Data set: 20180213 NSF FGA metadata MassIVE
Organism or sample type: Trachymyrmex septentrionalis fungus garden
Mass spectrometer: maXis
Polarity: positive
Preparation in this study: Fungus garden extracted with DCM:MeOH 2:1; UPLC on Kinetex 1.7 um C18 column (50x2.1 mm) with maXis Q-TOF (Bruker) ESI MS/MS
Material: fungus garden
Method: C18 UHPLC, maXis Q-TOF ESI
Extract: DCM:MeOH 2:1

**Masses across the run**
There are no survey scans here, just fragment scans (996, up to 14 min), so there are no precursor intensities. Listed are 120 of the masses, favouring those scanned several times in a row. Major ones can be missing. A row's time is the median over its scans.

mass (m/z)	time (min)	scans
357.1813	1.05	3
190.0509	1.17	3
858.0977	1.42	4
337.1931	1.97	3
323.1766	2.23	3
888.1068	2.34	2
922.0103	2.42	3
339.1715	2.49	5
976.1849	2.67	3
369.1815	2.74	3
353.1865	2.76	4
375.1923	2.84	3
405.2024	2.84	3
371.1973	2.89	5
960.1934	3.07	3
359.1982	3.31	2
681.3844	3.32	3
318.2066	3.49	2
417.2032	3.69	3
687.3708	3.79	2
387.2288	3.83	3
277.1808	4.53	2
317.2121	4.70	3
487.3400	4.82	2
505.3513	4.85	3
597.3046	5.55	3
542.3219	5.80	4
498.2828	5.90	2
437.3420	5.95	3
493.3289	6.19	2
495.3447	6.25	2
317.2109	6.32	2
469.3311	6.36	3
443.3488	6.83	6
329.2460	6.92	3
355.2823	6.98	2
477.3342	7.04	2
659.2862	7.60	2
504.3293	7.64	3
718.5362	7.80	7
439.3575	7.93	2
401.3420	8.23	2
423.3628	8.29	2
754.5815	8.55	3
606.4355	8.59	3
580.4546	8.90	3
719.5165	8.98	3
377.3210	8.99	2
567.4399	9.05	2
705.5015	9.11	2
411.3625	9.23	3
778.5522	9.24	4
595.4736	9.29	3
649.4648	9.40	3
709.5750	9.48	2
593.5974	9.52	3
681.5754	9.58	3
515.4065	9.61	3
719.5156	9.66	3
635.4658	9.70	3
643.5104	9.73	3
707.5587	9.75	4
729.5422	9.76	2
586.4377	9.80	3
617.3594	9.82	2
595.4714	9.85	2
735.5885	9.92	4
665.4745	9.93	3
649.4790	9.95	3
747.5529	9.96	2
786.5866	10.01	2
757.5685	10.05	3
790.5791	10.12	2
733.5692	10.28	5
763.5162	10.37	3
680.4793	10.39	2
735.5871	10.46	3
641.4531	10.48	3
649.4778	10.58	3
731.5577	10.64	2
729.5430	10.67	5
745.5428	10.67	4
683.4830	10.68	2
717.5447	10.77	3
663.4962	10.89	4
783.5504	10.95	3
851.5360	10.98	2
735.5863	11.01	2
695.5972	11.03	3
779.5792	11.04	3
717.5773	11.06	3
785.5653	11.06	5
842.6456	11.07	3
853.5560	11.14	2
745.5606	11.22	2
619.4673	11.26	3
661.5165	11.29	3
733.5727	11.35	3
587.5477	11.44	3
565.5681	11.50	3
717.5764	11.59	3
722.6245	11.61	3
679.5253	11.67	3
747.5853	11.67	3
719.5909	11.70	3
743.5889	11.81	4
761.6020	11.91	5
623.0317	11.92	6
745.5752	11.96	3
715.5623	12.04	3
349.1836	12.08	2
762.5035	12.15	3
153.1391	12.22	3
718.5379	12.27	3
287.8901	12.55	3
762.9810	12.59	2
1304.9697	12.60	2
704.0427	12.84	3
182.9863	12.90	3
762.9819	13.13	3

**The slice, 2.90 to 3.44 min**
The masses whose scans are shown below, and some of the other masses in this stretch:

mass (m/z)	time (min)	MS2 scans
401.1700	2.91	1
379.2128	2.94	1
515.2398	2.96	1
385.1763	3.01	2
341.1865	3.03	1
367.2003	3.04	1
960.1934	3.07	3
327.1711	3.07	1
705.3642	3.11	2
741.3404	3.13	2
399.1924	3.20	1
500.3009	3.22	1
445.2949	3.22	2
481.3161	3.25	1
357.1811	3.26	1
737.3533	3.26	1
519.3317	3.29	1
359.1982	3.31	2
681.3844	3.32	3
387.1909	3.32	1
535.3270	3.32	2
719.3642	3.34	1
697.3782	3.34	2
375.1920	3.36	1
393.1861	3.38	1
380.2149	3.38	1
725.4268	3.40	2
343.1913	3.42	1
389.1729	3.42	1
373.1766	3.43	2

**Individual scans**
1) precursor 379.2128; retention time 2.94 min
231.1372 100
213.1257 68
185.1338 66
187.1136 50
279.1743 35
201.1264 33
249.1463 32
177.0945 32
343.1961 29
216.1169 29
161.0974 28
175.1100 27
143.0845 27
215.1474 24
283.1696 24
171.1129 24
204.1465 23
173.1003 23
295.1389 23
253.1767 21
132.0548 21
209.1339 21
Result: Not annotated.

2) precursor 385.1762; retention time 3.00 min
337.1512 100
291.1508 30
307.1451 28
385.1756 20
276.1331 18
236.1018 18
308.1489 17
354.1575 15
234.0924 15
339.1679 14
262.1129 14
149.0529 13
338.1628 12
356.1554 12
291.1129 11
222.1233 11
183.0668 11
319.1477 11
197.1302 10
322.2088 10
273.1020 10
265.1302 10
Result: Ion formula probably C21H25N2O5+.
Peaks:
- 385.1756 = precursor
- 339.1679 = C20H23N2O3+ (loss of CH2O2)
- 337.1512 = C20H21N2O3+ (loss of CH4O2)
- 308.1489 = C16H22NO5+ (loss of C5H3N)
- 307.1451 = C19H19N2O2+ (loss of C2H6O3)
- 291.1508 = C19H19N2O+ (loss of C2H6O4)
- 291.1129 = C18H15N2O2+
- 273.1020 = C18H13N2O+
- 234.0924 = C16H12NO+ (loss of C5H13NO4)

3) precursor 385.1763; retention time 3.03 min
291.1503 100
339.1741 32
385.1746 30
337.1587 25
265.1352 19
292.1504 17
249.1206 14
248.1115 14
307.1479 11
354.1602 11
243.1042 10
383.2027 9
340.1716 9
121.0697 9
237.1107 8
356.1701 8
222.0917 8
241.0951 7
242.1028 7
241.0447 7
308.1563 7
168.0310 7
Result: Ion formula probably C21H25N2O5+.

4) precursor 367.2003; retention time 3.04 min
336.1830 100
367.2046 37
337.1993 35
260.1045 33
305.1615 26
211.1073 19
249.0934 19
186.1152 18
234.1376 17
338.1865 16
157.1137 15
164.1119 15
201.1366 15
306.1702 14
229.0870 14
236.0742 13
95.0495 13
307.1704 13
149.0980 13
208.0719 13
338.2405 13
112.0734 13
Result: Ion formula probably C22H27N2O3+.

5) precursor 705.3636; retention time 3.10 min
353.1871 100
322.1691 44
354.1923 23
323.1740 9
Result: Ion formula C42H49N4O6+; adduct and structure open.

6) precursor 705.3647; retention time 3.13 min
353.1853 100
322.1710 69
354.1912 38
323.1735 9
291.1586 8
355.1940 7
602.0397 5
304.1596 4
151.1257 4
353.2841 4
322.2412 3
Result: Ion formula C42H49N4O6+; adduct and structure open.
Peaks:
- 353.1853 = C21H25N2O3+

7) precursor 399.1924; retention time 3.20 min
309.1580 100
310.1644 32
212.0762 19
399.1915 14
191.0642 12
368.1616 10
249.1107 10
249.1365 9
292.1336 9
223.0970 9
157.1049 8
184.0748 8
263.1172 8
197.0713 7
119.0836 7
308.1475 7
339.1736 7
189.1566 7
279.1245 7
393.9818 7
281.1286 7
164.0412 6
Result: Ion formula probably C22H27N2O5+.
Peaks:
- 399.1915 = precursor
- 310.1644 = C16H24NO5+ (loss of C6H3N)
- 309.1580 = C19H21N2O2+ (loss of C3H6O3)
- 308.1475 = C16H22NO5+ (loss of C6H5N)
- 292.1336 = C19H18NO2+ (loss of C3H9NO3)
- 281.1286 = C17H17N2O2+ (loss of C5H10O3)
- 263.1172 = C17H15N2O+ (loss of C5H12O4)
- 249.1365 = C17H17N2+ (loss of C5H10O5)
- 249.1107 = C14H17O4+ (loss of C8H10N2O)
- 223.0970 = C12H15O4+ (loss of C10H12N2O)
- 197.0713 = C12H9N2O+
- 191.0642 = C6H11N2O5+
- 184.0748 = C12H10NO+

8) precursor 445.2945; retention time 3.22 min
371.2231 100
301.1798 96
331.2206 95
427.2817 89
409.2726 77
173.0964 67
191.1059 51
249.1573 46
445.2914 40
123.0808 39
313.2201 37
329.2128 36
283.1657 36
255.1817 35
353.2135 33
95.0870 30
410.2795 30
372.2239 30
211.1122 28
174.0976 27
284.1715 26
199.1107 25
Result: Ion formula C27H41O5+; adduct and structure open.
Peaks:
- 445.2914 = precursor
- 427.2817 = C27H39O4+ (loss of H2O)
- 409.2726 = C27H37O3+ (loss of 2 H2O)
- 371.2231 = C23H31O4+ (loss of C4H10O)
- 329.2128 = C21H29O3+ (loss of C6H12O2)
- 301.1798 = C19H25O3+ (loss of C8H16O2)
- 211.1122 = C15H15O+
- 199.1107 = C14H15O+
- 191.1059 = C12H15O2+
- 173.0964 = C12H13O+
- 123.0808 = C8H11O+

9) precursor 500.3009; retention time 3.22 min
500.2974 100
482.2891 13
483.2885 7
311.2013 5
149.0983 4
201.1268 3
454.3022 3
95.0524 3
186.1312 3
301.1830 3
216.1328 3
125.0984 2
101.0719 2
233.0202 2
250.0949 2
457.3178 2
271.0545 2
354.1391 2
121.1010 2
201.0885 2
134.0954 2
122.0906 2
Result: Mass differences fit H2O to 482.2891. Fragments with one fitting formula: 121.1010 C9H13+, 101.0719 C4H9N2O+.

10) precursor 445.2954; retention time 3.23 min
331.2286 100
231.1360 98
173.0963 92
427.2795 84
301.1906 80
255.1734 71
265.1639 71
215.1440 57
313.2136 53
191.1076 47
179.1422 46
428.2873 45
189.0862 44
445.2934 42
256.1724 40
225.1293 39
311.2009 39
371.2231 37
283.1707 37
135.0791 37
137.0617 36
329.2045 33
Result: Ion formula probably C27H41O5+.
Peaks:
- 445.2934 = precursor
- 371.2231 = C23H31O4+ (loss of C4H10O)
- 331.2286 = C21H31O3+ (loss of C6H10O2)
- 313.2136 = C21H29O2+ (loss of C6H12O3)
- 311.2009 = C21H27O2+ (loss of C6H14O3)
- 283.1707 = C19H23O2+ (loss of C8H18O3)
- 255.1734 = C18H23O+ (loss of C9H18O4)
- 231.1360 = C15H19O2+
- 215.1440 = C15H19O+
- 191.1076 = C12H15O2+
- 179.1422 = C12H19O+
- 173.0963 = C12H13O+
- 135.0791 = C9H11O+

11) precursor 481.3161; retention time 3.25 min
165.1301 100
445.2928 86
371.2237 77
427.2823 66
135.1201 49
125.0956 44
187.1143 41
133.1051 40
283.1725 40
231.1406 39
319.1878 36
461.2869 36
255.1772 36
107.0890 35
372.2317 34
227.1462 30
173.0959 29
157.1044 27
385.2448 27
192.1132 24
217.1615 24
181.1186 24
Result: Mass differences fit 2 H2O to 445.2928, 3 H2O to 427.2823.

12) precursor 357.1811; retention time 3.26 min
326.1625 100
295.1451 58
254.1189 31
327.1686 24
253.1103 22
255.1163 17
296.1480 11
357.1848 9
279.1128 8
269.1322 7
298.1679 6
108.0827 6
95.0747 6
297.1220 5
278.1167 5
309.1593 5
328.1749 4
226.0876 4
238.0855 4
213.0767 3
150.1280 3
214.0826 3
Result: Ion C20H25N2O4+, likely [M+H]+ of C20H24N2O4; structure open.
Structure candidates for C20H24N2O4 [M+H]+, most likely first:
- 0.08 CC=C1CNC2CC3(C(=O)N(OC)c4cc(O)ccc43)C3CC1C2CO3
- 0.08 CCC1=NC2CC3(C(=O)N(OC)c4cc(OC)ccc43)C3CC1C2CO3
- 0.84 something else
Peaks:
- 309.1593 = C19H21N2O2+ (loss of CH4O2)
- 297.1220 = C17H17N2O3+ (loss of C3H8O)
- 295.1451 = C18H19N2O2+ (loss of C2H6O2)
- 279.1128 = C17H15N2O2+
- 278.1167 = C18H16NO2+
- 254.1189 = C16H16NO2+ (loss of C4H9NO2)

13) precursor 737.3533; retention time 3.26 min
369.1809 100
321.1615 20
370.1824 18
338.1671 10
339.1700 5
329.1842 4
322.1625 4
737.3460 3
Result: Ion formula probably C42H49N4O8+.
Peaks:
- 737.3460 = precursor
- 339.1700 = C20H23N2O3+
- 329.1842 = C19H25N2O3+

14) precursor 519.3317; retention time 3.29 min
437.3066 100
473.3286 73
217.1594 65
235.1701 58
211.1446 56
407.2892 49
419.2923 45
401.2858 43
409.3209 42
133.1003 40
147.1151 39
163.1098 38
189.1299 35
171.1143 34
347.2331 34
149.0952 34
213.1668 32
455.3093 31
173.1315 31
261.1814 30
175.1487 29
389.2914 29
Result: Ion formula probably C30H47O7+. May be an in-source fragment.

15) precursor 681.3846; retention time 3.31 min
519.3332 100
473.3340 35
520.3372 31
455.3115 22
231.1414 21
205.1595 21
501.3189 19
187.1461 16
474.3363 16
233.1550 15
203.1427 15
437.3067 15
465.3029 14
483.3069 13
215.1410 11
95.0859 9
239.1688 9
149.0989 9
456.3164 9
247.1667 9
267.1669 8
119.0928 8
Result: Tentatively CC1(C)CCC2(C(=O)OC3OC(CO)C(O)C(O)C3O)CCC3(C)C(=CCC4C5(C)CC(O)C(O)C(C)(OC=O)C5CCC43C)C2C1O or a related isomer (C36H56O12, [M+H]+).
Peaks:
- 519.3332 = C30H47O7+ (loss of C6H10O5)
- 501.3189 = C30H45O6+ (loss of C6H12O6)
- 483.3069 = C30H43O5+ (loss of C6H14O7)
- 465.3029 = C23H45O9+
- 455.3115 = C29H43O4+
- 247.1667 = C16H23O2+
- 233.1550 = C15H21O2+
- 215.1410 = C15H19O+
- 205.1595 = C14H21O+
- 203.1427 = C14H19O+
- 95.0859 = C7H11+

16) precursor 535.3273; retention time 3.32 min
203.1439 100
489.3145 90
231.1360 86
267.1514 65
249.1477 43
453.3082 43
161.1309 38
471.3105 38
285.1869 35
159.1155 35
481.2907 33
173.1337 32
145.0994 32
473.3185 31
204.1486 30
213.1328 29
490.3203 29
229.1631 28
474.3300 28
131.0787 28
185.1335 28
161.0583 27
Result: Ion formula probably C30H47O8+.

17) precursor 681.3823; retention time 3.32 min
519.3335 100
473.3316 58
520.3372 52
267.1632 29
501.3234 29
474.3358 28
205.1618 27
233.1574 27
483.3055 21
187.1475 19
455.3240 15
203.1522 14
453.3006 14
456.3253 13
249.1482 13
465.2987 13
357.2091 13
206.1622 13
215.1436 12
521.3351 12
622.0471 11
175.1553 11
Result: Ion C36H57O12+, likely [M+H]+ of C36H56O12; structure open.
Structure candidates for C36H56O12 [M+H]+, most likely first:
- 0.13 CC1(C)CCC2(C(=O)OC3OC(CO)C(O)C(O)C3O)CCC3(C)C(=CC(=O)C4C5(C)CC(O)C(O)C(C)(CO)C5CCC43C)C2C1O
- 0.87 something else
Peaks:
- 519.3335 = C30H47O7+ (loss of C6H10O5)
- 483.3055 = C30H43O5+ (loss of C6H14O7)
- 455.3240 = C22H47O9+
- 453.3006 = C29H41O4+
- 357.2091 = C15H33O9+
- 249.1482 = C15H21O3+
- 215.1436 = C15H19O+
- 187.1475 = C14H19+

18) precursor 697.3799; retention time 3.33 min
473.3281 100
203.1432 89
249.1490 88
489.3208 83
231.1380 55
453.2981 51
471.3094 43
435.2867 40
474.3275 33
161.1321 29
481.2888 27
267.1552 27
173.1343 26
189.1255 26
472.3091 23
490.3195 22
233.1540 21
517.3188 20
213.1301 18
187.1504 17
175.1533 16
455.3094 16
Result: Ion formula probably C36H57O13+. This scan alone may not settle the call.
Structure candidates for C36H56O13 [M+H]+, most likely first:
- 0.11 CC1CCC2(C(=O)OC3OC(CO)C(O)C(O)C3O)CCC3(C)C(=CCC4C5(C)CC(O)C(O)C(CO)(C(=O)O)C5CCC43C)C2C1(C)O
- 0.89 something else
Peaks:
- 489.3208 = C29H45O6+
- 473.3281 = C29H45O5+
- 471.3094 = C29H43O5+
- 453.2981 = C29H41O4+
- 249.1490 = C15H21O3+
- 233.1540 = C15H21O2+
- 231.1380 = C15H19O2+
- 203.1432 = C14H19O+
- 189.1255 = C13H17O+
- 161.1321 = C12H17+

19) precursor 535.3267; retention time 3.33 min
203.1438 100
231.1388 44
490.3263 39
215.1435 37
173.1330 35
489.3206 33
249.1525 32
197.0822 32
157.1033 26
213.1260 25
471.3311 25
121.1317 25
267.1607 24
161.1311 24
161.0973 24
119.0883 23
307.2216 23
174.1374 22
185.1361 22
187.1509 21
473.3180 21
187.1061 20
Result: Ion formula probably C30H47O8+.

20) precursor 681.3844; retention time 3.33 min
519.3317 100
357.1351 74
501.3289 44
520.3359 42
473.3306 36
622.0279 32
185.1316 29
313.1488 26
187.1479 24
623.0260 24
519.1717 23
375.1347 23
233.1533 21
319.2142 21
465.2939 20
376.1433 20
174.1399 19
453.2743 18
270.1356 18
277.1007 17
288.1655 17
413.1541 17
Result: Ion formula probably C36H57O12+.

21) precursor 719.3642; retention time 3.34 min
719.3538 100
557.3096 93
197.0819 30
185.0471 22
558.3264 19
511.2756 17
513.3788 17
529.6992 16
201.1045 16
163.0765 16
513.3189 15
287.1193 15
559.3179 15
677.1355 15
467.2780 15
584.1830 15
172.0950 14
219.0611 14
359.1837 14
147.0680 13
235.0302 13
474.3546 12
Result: Ion formula probably C36H56NaO13+. This ion alone may not settle the call.
Peaks:
- 719.3538 = precursor
- 219.0611 = C10H12NaO4+
- 197.0819 = C10H13O4+

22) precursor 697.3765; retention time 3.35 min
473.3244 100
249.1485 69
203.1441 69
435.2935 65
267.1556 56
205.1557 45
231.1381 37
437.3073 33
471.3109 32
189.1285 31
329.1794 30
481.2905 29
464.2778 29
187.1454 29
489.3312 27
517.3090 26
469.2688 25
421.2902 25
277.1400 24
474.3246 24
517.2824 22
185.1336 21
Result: Ion formula probably C36H57O13+.
Structure candidates for C36H56O13 [M+H]+, most likely first:
- 0.15 CC1CCC2(C(=O)OC3OC(CO)C(O)C(O)C3O)CCC3(C)C(=CCC4C5(C)CC(O)C(O)C(CO)(C(=O)O)C5CCC43C)C2C1(C)O
- 0.85 something else
Peaks:
- 489.3312 = C33H45O3+
- 473.3244 = C29H45O5+
- 471.3109 = C29H43O5+
- 435.2935 = C22H43O8+
- 329.1794 = C13H29O9+
- 249.1485 = C15H21O3+
- 231.1381 = C15H19O2+
- 203.1441 = C14H19O+
- 189.1285 = C13H17O+
- 185.1336 = C14H17+

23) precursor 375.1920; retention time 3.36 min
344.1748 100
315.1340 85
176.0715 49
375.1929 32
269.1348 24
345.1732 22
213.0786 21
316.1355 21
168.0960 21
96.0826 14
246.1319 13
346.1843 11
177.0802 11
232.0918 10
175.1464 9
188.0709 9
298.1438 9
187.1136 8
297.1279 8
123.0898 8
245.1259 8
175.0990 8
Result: [M+H]+ of C20H26N2O5; probably CCC1NC2CC3(C(=O)N(OC)c4cc(OC)ccc43)C3OCC2C1C3O or a near isomer.
Structure candidates for C20H26N2O5 [M+H]+, most likely first:
- 0.43 CCC1NC2CC3(C(=O)N(OC)c4cc(OC)ccc43)C3OCC2C1C3O
- 0.57 something else
Peaks:
- 375.1929 = precursor
- 315.1340 = C17H19N2O4+ (loss of C3H8O)
- 298.1438 = C18H20NO3+ (loss of C2H7NO2)
- 246.1319 = C11H20NO5+ (loss of C9H7N)
- 188.0709 = C11H10NO2+ (loss of C9H17NO3)
- 176.0715 = C10H10NO2+ (loss of C10H17NO3)
- 175.1464 = C13H19+

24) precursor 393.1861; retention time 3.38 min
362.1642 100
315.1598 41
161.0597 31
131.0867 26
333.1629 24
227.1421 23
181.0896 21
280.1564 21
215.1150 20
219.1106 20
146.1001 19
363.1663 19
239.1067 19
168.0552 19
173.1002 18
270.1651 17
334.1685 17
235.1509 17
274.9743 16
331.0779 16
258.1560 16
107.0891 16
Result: Mass differences fit C2H4O2 to 333.1629.

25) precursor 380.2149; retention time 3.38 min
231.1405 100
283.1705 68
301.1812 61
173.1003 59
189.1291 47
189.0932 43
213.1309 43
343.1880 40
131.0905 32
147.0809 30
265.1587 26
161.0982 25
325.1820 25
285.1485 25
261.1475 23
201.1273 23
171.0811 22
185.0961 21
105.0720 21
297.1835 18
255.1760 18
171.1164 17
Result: Ion formula probably C19H30N3O5+. The call may need more than this one scan.

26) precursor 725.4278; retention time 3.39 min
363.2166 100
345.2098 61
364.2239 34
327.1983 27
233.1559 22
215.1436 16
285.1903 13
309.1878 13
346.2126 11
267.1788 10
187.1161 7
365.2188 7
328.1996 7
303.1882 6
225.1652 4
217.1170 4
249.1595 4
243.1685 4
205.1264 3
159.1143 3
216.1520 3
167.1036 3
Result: Ion formula probably C42H61O10+. This scan alone may not settle the call.
Peaks:
- 363.2166 = C21H31O5+
- 327.1983 = C14H31O8+
- 309.1878 = C14H29O7+
- 267.1788 = C12H27O6+
- 215.1436 = C15H19O+

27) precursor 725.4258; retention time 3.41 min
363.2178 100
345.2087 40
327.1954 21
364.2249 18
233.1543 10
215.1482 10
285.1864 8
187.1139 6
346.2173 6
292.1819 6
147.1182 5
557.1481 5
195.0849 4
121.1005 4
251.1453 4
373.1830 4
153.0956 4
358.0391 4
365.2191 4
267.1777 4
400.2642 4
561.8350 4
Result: Ion formula probably C42H61O10+.
Peaks:
- 373.1830 = C18H29O8+
- 363.2178 = C21H31O5+
- 327.1954 = C21H27O3+
- 285.1864 = C19H25O2+
- 233.1543 = C15H21O2+
- 195.0849 = C7H15O6+
- 121.1005 = C9H13+

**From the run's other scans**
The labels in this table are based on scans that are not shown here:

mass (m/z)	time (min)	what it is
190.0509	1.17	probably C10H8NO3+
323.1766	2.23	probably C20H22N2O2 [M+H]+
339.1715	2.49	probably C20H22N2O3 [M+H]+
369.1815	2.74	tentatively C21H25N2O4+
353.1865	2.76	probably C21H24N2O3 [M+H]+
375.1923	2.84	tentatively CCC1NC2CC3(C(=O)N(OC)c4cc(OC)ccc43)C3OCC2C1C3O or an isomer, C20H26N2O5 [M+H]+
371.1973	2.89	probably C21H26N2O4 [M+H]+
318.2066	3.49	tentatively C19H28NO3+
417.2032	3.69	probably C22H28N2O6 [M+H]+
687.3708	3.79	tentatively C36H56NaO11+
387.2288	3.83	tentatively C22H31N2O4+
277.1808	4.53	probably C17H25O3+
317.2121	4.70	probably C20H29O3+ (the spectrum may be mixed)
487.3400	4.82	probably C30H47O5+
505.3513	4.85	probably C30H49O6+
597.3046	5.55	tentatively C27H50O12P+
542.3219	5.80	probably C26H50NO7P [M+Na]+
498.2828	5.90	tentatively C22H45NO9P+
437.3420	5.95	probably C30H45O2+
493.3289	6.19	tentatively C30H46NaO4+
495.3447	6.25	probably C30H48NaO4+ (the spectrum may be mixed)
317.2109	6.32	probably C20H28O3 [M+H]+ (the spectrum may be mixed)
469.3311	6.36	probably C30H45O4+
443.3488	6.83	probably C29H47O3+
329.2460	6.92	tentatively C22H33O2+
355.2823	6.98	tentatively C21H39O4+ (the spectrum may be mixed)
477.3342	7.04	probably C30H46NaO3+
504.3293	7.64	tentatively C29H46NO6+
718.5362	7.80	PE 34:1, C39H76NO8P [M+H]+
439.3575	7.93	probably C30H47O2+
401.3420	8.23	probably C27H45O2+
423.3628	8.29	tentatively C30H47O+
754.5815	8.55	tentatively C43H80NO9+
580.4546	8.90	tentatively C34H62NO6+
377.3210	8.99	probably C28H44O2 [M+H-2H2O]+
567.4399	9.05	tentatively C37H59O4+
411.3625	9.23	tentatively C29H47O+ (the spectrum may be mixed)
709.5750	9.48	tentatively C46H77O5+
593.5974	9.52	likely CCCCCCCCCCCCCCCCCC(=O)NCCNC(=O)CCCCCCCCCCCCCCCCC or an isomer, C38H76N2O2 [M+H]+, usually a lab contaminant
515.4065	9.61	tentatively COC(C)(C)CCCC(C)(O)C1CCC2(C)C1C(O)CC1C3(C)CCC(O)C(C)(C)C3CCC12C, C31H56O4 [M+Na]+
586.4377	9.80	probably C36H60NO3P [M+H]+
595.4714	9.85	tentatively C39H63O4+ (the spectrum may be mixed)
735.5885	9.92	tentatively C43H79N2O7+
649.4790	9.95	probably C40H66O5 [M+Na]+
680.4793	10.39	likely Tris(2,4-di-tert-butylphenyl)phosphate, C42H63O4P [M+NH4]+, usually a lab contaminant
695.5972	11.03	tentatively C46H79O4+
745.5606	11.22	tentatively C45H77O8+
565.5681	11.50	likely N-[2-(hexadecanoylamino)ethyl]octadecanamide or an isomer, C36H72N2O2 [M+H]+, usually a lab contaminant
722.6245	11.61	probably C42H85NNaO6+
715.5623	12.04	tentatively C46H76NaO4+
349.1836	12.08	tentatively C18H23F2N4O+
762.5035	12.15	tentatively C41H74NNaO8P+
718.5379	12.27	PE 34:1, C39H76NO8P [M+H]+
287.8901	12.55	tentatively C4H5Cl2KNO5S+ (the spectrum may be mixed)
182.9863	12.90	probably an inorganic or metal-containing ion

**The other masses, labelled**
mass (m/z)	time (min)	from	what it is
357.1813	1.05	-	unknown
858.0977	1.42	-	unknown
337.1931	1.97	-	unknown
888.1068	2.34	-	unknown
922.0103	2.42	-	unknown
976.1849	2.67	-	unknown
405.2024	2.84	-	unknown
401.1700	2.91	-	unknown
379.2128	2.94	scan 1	unknown
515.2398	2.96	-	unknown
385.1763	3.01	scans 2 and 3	tentatively C21H25N2O5+
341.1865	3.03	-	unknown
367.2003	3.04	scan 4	tentatively C22H27N2O3+
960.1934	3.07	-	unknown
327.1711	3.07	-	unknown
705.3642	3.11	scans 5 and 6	C42H49N4O6+
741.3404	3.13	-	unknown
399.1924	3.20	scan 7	tentatively C22H27N2O5+
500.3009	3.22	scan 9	unknown
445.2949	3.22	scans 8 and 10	C27H41O5+
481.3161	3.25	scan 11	unknown
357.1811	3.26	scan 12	probably C20H24N2O4 [M+H]+
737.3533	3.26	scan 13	tentatively C42H49N4O8+
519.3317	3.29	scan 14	tentatively C30H47O7+
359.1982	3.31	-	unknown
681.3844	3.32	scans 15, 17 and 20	tentatively CC1(C)CCC2(C(=O)OC3OC(CO)C(O)C(O)C3O)CCC3(C)C(=CCC4C5(C)CC(O)C(O)C(C)(OC=O)C5CCC43C)C2C1O or an isomer, C36H56O12 [M+H]+
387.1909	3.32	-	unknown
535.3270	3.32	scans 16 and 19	tentatively C30H47O8+
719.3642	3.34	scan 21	tentatively C36H56NaO13+
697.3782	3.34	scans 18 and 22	tentatively C36H57O13+
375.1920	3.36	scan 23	likely CCC1NC2CC3(C(=O)N(OC)c4cc(OC)ccc43)C3OCC2C1C3O or an isomer, C20H26N2O5 [M+H]+
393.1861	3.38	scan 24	unknown
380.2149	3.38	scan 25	tentatively C19H30N3O5+
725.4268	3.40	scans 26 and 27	tentatively C42H61O10+
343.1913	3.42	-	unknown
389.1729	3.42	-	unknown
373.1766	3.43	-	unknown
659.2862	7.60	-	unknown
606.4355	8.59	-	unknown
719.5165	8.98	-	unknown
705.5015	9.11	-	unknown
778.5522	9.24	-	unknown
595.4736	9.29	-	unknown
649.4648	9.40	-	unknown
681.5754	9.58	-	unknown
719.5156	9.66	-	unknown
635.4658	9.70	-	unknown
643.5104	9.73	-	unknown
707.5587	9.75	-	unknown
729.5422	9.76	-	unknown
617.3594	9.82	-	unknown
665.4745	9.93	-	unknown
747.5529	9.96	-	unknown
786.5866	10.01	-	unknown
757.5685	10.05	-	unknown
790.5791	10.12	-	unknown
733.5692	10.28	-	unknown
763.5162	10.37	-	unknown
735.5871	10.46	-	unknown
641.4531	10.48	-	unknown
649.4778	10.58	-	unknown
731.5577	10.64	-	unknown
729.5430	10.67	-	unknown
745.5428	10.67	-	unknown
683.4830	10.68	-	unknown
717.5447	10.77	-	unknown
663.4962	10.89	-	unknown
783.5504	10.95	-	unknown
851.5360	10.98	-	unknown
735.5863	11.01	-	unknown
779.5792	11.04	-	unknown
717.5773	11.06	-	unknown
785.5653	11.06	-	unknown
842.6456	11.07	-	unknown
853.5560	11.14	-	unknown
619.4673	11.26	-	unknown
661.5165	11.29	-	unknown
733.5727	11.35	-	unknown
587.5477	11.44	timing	probably [M+Na]+ of the molecule that gives 565.5681 (likely N-[2-(hexadecanoylamino)ethyl]octadecanamide or an isomer), usually a lab contaminant
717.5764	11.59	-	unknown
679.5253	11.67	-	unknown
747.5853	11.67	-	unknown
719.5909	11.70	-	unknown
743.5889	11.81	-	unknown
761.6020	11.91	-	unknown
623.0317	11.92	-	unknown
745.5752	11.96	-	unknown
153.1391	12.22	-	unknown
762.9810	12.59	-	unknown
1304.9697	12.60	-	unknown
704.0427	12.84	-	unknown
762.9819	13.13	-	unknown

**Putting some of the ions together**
- At 11.50 min, 2 masses probably come from one molecule, likely N-[2-(hexadecanoylamino)ethyl]octadecanamide or an isomer (C36H72N2O2), usually a lab contaminant: 565.5681 [M+H]+ and 587.5477 [M+Na]+.